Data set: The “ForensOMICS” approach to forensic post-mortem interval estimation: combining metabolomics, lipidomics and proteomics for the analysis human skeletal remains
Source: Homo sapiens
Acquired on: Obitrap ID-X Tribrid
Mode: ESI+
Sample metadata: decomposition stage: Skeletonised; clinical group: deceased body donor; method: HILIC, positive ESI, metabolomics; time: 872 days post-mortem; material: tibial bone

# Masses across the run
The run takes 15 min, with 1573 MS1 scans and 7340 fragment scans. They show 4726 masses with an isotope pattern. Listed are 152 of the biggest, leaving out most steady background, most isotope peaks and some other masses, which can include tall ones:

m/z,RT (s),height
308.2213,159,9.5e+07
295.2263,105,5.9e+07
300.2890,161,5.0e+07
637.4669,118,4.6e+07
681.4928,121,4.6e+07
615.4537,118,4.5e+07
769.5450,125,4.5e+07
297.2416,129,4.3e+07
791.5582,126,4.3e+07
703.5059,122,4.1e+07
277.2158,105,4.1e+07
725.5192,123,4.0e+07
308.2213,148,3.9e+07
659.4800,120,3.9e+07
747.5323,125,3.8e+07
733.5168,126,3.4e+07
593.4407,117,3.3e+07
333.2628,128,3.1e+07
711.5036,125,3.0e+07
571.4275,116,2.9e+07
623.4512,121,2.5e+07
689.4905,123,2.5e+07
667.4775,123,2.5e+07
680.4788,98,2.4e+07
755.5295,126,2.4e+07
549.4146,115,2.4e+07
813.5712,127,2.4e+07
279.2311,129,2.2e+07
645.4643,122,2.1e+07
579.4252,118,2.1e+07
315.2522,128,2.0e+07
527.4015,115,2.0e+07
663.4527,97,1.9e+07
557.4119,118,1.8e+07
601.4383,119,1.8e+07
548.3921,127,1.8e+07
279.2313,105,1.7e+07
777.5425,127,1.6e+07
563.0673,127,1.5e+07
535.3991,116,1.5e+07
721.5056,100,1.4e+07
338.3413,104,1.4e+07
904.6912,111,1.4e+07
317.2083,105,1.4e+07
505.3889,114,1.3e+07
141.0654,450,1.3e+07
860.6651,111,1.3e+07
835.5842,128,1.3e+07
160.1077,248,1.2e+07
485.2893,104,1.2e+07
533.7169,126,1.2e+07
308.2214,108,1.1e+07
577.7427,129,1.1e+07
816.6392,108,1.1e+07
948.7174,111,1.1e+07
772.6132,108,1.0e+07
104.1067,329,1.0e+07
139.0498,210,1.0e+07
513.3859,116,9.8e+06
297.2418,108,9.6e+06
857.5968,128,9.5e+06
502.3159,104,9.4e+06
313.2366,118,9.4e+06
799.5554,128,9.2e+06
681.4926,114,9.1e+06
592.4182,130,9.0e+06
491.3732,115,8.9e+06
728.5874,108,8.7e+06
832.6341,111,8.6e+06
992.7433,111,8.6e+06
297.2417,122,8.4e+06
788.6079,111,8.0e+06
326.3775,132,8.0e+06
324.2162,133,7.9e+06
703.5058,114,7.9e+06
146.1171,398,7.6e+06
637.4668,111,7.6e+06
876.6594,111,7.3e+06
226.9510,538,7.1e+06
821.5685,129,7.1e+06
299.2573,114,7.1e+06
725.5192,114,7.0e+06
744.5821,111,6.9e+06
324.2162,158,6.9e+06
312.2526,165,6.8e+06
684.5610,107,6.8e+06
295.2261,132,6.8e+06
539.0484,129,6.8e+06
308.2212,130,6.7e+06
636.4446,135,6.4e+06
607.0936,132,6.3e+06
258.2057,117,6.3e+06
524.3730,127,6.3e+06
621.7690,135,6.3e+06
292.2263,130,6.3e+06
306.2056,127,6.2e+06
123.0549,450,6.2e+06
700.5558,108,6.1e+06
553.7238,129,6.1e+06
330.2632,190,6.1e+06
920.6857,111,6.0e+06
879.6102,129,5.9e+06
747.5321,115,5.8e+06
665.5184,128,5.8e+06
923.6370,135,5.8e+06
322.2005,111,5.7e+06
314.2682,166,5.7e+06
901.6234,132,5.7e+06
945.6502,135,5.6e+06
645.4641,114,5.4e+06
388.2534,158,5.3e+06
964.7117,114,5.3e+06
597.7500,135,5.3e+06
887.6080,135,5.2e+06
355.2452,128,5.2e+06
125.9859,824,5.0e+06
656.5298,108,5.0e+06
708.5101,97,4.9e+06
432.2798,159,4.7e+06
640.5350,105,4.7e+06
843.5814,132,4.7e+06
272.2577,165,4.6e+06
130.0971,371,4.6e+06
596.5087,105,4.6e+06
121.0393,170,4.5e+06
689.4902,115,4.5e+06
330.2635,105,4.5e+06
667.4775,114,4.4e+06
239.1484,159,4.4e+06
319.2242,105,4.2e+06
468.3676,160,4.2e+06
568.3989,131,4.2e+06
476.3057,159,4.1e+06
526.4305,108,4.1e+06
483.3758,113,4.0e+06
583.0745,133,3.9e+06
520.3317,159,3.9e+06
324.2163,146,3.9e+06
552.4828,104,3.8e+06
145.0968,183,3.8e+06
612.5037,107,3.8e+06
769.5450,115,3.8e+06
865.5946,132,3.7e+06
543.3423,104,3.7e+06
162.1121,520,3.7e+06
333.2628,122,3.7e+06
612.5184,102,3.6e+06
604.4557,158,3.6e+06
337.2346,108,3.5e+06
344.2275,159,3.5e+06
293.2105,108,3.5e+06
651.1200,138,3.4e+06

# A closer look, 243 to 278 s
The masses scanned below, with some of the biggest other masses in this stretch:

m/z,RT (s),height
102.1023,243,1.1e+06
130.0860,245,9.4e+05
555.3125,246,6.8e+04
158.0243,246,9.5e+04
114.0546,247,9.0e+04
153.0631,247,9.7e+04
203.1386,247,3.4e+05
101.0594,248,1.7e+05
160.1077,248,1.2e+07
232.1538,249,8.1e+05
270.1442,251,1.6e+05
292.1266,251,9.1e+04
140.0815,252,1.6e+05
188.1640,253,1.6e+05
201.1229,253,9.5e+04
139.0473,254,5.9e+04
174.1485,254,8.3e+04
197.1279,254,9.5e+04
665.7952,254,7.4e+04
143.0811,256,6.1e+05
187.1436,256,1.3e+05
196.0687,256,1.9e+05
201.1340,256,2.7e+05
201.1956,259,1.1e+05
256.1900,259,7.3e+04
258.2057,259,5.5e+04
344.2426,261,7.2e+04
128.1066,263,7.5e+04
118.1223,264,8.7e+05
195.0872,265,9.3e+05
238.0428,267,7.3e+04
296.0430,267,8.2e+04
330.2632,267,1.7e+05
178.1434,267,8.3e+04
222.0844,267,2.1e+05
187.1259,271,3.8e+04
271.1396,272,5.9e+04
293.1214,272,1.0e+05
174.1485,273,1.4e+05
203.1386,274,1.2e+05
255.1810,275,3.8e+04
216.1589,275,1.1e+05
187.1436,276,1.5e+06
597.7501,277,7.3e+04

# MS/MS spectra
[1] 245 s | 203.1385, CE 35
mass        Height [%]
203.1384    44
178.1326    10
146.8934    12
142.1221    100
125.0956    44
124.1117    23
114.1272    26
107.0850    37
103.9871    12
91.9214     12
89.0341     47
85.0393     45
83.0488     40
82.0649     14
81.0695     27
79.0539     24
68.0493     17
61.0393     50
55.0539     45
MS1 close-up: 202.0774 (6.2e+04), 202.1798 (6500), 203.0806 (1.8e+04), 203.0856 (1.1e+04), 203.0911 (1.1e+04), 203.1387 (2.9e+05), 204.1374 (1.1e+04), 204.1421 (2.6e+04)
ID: Likely formula C9H18N2O3 ([M+H]+, ion C9H19N2O3+). Estimated probability 0.90.
Peaks:
- m/z 55.0539 C4H7+ (C5H12N2O3 lost)
- m/z 68.0493 C4H6N+ (C5H13NO3 lost)
- m/z 79.0539 C6H7+
- m/z 81.0695 C6H9+ (C3H10N2O3 lost)
- m/z 82.0649 C5H8N+ (C4H11NO3 lost)
- m/z 83.0488 C5H7O+ (C4H12N2O2 lost)
- m/z 85.0393 C3H5N2O+ (C6H14O2 lost)
- m/z 89.0341 C2H5N2O2+ (C7H14O lost)
- m/z 107.0850 C8H11+
- m/z 114.1272 C7H16N+ (C2H3NO3 lost)
- m/z 124.1117 C8H14N+ (CH5NO3 lost)
- m/z 125.0956 C8H13O+ (CH6N2O2 lost)
- m/z 142.1221 C8H16NO+ (CH3NO2 lost)
- m/z 203.1384 precursor

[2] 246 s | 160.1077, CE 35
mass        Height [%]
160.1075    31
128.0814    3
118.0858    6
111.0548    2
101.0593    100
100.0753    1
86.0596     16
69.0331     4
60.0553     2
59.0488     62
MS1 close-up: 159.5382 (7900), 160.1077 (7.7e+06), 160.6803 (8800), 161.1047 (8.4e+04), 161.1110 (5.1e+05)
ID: Likely formula C6H13N3O2 ([M+H]+, ion C6H14N3O2+). Estimated probability 1.00. Class: Carboxylic acids and derivatives.
Structure candidates for C6H13N3O2 [M+H]+, most likely first:
- 0.49 Guanidinobutyric acid methyl ester, COC(=O)CCCNC(=N)N
- 0.51 other
Peaks:
- m/z 59.0488 C3H7O+ (C3H7N3O lost)
- m/z 69.0331 C4H5O+ (C2H9N3O lost)
- m/z 86.0596 C4H8NO+ (C2H6N2O lost)
- m/z 101.0593 C5H9O2+ (CH5N3 lost)
- m/z 118.0858 C5H12NO2+ (CH2N2 lost)
- m/z 160.1075 precursor

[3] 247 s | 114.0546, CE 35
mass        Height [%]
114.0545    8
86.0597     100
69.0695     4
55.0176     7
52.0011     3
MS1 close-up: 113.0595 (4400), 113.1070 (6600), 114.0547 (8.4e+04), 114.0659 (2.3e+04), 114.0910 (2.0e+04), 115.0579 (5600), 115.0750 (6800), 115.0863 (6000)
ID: The ion is C5H8NO2+. Estimated probability 0.99.
Peaks:
- m/z 55.0176 C3H3O+ (C2H5NO lost)
- m/z 86.0597 C4H8NO+ (CO lost)
- m/z 114.0545 precursor

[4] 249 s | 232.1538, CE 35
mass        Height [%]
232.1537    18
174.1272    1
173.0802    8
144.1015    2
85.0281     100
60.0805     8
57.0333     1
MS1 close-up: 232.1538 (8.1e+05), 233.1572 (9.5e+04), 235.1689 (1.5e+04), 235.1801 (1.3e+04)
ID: CAR 4:0, C11H21NO4, [M+H]+; acylcarnitine by its class-specific fragments. Branching and the place of the chain on the backbone are not determined.
Peaks:
- m/z 60.0805 C3H10N+ (C8H12O4 lost)
- m/z 85.0281 C4H5O2+ (C7H17NO2 lost)
- m/z 173.0802 C8H13O4+ (C3H9N lost)
- m/z 232.1537 precursor

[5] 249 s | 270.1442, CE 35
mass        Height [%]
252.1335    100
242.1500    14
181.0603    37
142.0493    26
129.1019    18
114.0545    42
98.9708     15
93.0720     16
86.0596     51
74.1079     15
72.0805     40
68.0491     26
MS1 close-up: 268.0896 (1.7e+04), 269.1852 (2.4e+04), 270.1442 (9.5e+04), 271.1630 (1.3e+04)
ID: Likely formula C12H19N3O4 ([M+H]+, ion C12H20N3O4+). Estimated probability 0.97. Class: Carboxylic acids and derivatives.
Peaks:
- m/z 68.0491 C4H6N+
- m/z 72.0805 C4H10N+ (C8H10N2O4 lost)
- m/z 86.0596 C4H8NO+ (C8H12N2O3 lost)
- m/z 114.0545 C5H8NO2+ (C7H12N2O2 lost)
- m/z 129.1019 C6H13N2O+ (C6H7NO3 lost)
- m/z 142.0493 C6H8NO3+ (C6H12N2O lost)
- m/z 181.0603 C8H9N2O3+ (C4H11NO lost)
- m/z 252.1335 C12H18N3O3+ (H2O lost)

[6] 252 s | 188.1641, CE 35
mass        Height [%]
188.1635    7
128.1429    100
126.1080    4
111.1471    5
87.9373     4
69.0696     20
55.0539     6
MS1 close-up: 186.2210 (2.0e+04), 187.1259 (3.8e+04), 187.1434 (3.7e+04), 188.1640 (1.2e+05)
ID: Likely formula C10H21NO2 ([M+H]+, ion C10H22NO2+). Estimated probability 0.99. Class: Carboxylic acids and derivatives.
Peaks:
- m/z 55.0539 C4H7+ (C6H15NO2 lost)
- m/z 69.0696 C5H9+ (C5H13NO2 lost)
- m/z 128.1429 C8H18N+ (C2H4O2 lost)
- m/z 188.1635 precursor

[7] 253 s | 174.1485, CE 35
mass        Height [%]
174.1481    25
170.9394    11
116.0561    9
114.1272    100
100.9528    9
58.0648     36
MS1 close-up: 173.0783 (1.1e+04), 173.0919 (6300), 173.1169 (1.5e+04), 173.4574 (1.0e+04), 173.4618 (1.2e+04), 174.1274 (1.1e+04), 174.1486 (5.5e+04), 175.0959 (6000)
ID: Likely formula C9H19NO2 ([M+H]+, ion C9H20NO2+). Estimated probability 0.83. Class: Carboxylic acids and derivatives.
Structure candidates for C9H19NO2 [M+H]+, most likely first:
- 0.30 Imagabalin, CCCC(C)CC(N)CC(=O)O
- 0.70 other
Peaks:
- m/z 58.0648 C3H8N+ (C6H12O2 lost)
- m/z 114.1272 C7H16N+ (C2H4O2 lost)
- m/z 174.1481 precursor

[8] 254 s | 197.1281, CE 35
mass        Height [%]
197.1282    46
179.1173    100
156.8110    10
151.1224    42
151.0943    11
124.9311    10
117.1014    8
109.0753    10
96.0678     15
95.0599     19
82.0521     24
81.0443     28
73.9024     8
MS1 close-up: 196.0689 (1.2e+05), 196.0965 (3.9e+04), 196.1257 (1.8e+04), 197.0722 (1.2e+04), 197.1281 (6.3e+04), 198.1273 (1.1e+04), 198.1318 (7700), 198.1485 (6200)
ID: Likely formula C10H16N2O2 ([M+H]+, ion C10H17N2O2+). Estimated probability 0.98. Class: Fatty Acyls.
Structure candidates for C10H16N2O2 [M+H]+, most likely first:
- 0.48 7-(1H-imidazol-5-yl)heptanoic acid, O=C(O)CCCCCCc1cnc[nH]1
- 0.05 7-(1H-imidazol-2-yl)heptanoic acid, O=C(O)CCCCCCc1ncc[nH]1
- 0.47 other
Peaks:
- m/z 81.0443 C4H5N2+ (C6H12O2 lost)
- m/z 95.0599 C5H7N2+ (C5H10O2 lost)
- m/z 109.0753 C6H9N2+ (C4H8O2 lost)
- m/z 117.1014 C5H13N2O+ (C5H4O lost)
- m/z 151.1224 C9H15N2+ (CH2O2 lost)
- m/z 179.1173 C10H15N2O+ (H2O lost)
- m/z 197.1282 precursor

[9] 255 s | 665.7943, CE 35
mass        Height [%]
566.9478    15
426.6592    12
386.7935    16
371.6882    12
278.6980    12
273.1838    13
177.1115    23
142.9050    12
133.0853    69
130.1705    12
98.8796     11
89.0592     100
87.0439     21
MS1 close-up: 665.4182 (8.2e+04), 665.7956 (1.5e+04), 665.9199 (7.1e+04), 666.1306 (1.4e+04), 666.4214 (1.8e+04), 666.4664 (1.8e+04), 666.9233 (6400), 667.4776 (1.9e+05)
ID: Unknown. The spectrum may be mixed.

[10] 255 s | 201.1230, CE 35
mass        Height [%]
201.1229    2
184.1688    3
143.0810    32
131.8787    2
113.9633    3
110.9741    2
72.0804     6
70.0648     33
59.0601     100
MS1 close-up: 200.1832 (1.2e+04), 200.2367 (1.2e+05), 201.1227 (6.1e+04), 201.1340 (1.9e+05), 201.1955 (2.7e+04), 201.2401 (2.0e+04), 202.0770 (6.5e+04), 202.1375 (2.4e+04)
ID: The ion is C9H17N2O3+. Estimated probability 0.99.
Peaks:
- m/z 59.0601 C2H7N2+ (C7H10O3 lost)
- m/z 70.0648 C4H8N+ (C5H9NO3 lost)
- m/z 72.0804 C4H10N+ (C5H7NO3 lost)
- m/z 143.0810 C6H11N2O2+ (C3H6O lost)
- m/z 201.1229 precursor

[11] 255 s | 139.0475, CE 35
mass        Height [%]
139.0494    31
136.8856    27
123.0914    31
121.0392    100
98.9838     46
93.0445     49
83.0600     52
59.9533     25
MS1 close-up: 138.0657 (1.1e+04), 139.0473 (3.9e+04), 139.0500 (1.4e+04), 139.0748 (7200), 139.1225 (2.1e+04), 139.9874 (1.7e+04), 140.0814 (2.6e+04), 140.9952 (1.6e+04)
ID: Unassigned. The spectrum may be mixed.

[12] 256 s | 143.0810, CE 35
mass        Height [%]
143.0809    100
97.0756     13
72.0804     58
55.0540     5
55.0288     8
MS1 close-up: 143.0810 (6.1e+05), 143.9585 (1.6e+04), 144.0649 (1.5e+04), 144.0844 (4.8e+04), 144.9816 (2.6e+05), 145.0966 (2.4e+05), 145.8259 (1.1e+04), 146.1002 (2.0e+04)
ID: Likely formula C6H10N2O2 ([M+H]+, ion C6H11N2O2+). Estimated probability 0.98. Class: Carboxylic acids and derivatives.
Structure candidates for C6H10N2O2 [M+H]+, most likely first:
- 0.19 4,5,6,7-tetrahydro-1H-1,3-diazepine-2-carboxylic acid, O=C(O)C1=NCCCCN1
- 0.04 N=C(C(=O)O)N1CCCC1 (in silico)
- 0.77 other
Peaks:
- m/z 55.0288 C2H3N2+ (C4H8O2 lost)
- m/z 55.0540 C4H7+ (C2H4N2O2 lost)
- m/z 72.0804 C4H10N+ (C2HNO2 lost)
- m/z 97.0756 C5H9N2+ (CH2O2 lost)
- m/z 143.0809 precursor

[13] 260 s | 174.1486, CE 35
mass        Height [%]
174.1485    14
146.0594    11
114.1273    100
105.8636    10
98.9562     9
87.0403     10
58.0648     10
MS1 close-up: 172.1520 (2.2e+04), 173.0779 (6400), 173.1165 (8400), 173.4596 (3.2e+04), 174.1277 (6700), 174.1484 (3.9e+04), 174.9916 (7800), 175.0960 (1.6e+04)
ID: Likely formula C9H19NO2 ([M+H]+, ion C9H20NO2+). Estimated probability 0.79. Class: Carboxylic acids and derivatives.
Structure candidates for C9H19NO2 [M+H]+, most likely first:
- 0.15 Imagabalin, CCCC(C)CC(N)CC(=O)O
- 0.85 other
Peaks:
- m/z 58.0648 C3H8N+ (C6H12O2 lost)
- m/z 114.1273 C7H16N+ (C2H4O2 lost)
- m/z 174.1485 precursor

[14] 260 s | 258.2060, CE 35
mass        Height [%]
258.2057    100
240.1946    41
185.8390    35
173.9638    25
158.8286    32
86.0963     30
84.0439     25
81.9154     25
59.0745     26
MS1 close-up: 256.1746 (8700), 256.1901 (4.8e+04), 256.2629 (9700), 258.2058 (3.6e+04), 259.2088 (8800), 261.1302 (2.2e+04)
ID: Best ion formula, uncertain: C14H28NO3+.

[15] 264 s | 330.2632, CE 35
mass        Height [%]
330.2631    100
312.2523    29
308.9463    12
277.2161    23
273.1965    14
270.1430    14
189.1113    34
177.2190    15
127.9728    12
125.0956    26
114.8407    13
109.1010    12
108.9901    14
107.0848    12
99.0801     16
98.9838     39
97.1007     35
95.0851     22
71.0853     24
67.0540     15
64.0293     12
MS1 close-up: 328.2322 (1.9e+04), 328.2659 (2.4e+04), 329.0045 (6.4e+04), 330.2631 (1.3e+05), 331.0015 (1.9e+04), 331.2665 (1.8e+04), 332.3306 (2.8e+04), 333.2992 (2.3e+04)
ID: The ion is C18H36NO4+. Estimated probability 0.97.
Peaks:
- m/z 67.0540 C5H7+
- m/z 71.0853 C5H11+
- m/z 95.0851 C7H11+
- m/z 97.1007 C7H13+
- m/z 99.0801 C6H11O+
- m/z 107.0848 C8H11+
- m/z 109.1010 C8H13+
- m/z 125.0956 C8H13O+
- m/z 189.1113 C9H17O4+ (C9H19N lost)
- m/z 277.2161 C18H29O2+ (2 H2O + NH3 lost)
- m/z 312.2523 C18H34NO3+ (H2O lost)
- m/z 330.2631 precursor

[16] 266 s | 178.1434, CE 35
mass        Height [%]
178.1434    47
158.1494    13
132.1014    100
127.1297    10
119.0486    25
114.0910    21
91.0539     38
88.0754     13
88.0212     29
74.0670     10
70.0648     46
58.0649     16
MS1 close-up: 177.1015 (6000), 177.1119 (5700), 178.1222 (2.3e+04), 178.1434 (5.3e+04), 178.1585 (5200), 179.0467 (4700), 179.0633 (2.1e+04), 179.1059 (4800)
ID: Tentatively 2-[2-ethoxyethyl(2-hydroxyethyl)amino]ethanol, CCOCCN(CCO)CCO (C8H19NO3, [M+H]+). Estimated probability 0.56.
Structure candidates for C8H19NO3 [M+H]+, most likely first:
- 0.56 2-[2-ethoxyethyl(2-hydroxyethyl)amino]ethanol, CCOCCN(CCO)CCO
- 0.44 other
Peaks:
- m/z 58.0649 C3H8N+ (C5H12O3 lost)
- m/z 70.0648 C4H8N+
- m/z 88.0754 C4H10NO+ (C4H10O2 lost)
- m/z 91.0539 C7H7+
- m/z 114.0910 C6H12NO+
- m/z 132.1014 C6H14NO2+ (C2H6O lost)
- m/z 178.1434 precursor

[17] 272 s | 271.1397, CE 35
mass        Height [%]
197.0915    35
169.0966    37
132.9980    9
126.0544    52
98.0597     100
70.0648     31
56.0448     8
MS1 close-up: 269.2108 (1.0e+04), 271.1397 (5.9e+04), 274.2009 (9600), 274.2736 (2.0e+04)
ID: Likely formula C11H18N4O4 ([M+H]+, ion C11H19N4O4+). Estimated probability 0.99. Class: Carboxylic acids and derivatives.
Structure candidates for C11H18N4O4 [M+H]+, most likely first:
- 0.15 CC(NC(=O)C1CCCN1C=O)C(=O)NCC(N)=O (in silico)
- 0.85 other
Peaks:
- m/z 70.0648 C4H8N+
- m/z 98.0597 C5H8NO+ (C6H11N3O3 lost)
- m/z 126.0544 C6H8NO2+ (C5H11N3O2 lost)
- m/z 169.0966 C8H13N2O2+ (C3H6N2O2 lost)
- m/z 197.0915 C9H13N2O3+ (C2H6N2O lost)

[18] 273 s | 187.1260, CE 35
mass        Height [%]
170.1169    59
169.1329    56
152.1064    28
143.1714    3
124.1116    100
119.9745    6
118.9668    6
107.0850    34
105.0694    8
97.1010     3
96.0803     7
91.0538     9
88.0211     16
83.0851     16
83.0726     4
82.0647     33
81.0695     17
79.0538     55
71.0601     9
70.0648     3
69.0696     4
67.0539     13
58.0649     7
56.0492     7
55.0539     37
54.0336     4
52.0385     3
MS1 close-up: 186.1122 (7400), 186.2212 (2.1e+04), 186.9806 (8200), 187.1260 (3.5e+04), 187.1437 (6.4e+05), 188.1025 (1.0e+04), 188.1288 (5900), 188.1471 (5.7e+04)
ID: Tentatively 3-cyclohexyl-1,1-dimethylthiourea, CN(C)C(=S)NC1CCCCC1 (C9H18N2S, [M+H]+). This scan alone may not settle the call. Estimated probability 0.69. The spectrum may be mixed.
Structure candidates for C9H18N2S [M+H]+, most likely first:
- 0.69 3-cyclohexyl-1,1-dimethylthiourea, CN(C)C(=S)NC1CCCCC1
- 0.31 other
Peaks:
- m/z 55.0539 C4H7+ (C5H12N2S lost)
- m/z 56.0492 C3H6N+ (C6H13NS lost)
- m/z 58.0649 C3H8N+ (C6H11NS lost)
- m/z 67.0539 C5H7+ (C4H12N2S lost)
- m/z 71.0601 C3H7N2+ (C6H12S lost)
- m/z 79.0538 C6H7+
- m/z 81.0695 C6H9+ (C3H10N2S lost)
- m/z 82.0647 C5H8N+ (C4H11NS lost)
- m/z 83.0851 C6H11+ (C3H8N2S lost)
- m/z 88.0211 C3H6NS+ (C6H13N lost)
- m/z 91.0538 C7H7+
- m/z 96.0803 C6H10N+ (C3H9NS lost)
- m/z 107.0850 C8H11+
- m/z 124.1116 C8H14N+ (CH5NS lost)

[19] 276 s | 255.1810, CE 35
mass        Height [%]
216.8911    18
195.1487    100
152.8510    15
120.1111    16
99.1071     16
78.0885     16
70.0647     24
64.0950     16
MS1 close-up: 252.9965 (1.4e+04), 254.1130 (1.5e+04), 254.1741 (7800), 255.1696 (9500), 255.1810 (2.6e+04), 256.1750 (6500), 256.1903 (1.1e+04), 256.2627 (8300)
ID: The ion is C12H23N4O2+. This scan alone may not settle the call. Estimated probability 0.94.
Peaks:
- m/z 70.0647 C4H8N+ (C8H15N3O2 lost)
- m/z 195.1487 C11H19N2O+ (CH4N2O lost)

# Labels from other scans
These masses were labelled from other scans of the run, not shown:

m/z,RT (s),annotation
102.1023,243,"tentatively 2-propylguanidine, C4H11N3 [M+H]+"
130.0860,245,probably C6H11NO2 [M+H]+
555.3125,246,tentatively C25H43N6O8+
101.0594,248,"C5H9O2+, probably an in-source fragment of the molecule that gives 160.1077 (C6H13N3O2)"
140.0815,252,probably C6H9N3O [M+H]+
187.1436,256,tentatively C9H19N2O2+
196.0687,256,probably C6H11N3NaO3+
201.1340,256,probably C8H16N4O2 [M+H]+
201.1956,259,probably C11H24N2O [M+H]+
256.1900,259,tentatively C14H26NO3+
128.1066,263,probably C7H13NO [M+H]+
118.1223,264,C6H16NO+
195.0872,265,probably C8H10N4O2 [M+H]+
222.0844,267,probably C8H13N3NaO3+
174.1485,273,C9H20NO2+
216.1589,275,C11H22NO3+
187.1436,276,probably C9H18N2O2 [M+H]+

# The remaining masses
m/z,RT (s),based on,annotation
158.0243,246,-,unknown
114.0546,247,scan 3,C5H8NO2+
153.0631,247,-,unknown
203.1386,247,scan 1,probably C9H18N2O3 [M+H]+
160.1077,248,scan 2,probably C6H13N3O2 [M+H]+
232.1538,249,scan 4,"CAR 4:0, C11H21NO4 [M+H]+"
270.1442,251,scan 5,probably C12H19N3O4 [M+H]+
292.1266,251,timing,probably [M+Na]+ of the molecule that gives 270.1442 (C12H19N3O4)
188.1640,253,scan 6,probably C10H21NO2 [M+H]+
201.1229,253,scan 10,C9H17N2O3+
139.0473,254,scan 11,unknown
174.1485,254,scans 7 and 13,probably C9H19NO2 [M+H]+
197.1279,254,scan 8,probably C10H16N2O2 [M+H]+
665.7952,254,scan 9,unknown
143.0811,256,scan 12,probably C6H10N2O2 [M+H]+
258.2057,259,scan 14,tentatively C14H28NO3+
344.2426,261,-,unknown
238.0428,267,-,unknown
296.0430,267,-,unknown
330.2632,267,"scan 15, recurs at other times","C18H36NO4+ (perhaps background, or a peak's tail)"
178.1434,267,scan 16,"tentatively 2-[2-ethoxyethyl(2-hydroxyethyl)amino]ethanol, C8H19NO3 [M+H]+"
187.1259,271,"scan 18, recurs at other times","tentatively 3-cyclohexyl-1,1-dimethylthiourea, C9H18N2S [M+H]+ (the spectrum may be mixed) (perhaps background, or a peak's tail)"
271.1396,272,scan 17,probably C11H18N4O4 [M+H]+
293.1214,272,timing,probably [M+Na]+ of the molecule that gives 271.1396 (C11H18N4O4)
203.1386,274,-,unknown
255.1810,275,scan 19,probably C12H23N4O2+
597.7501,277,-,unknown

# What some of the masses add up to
- At 248 s, 2 masses probably come from one molecule, C6H13N3O2: 160.1077 [M+H]+ and 101.0594 fragment.
- At 251 s, 2 masses probably come from one molecule, C12H19N3O4: 270.1442 [M+H]+ and 292.1266 [M+Na]+.
- At 272 s, 2 masses probably come from one molecule, C11H18N4O4: 271.1396 [M+H]+ and 293.1214 [M+Na]+.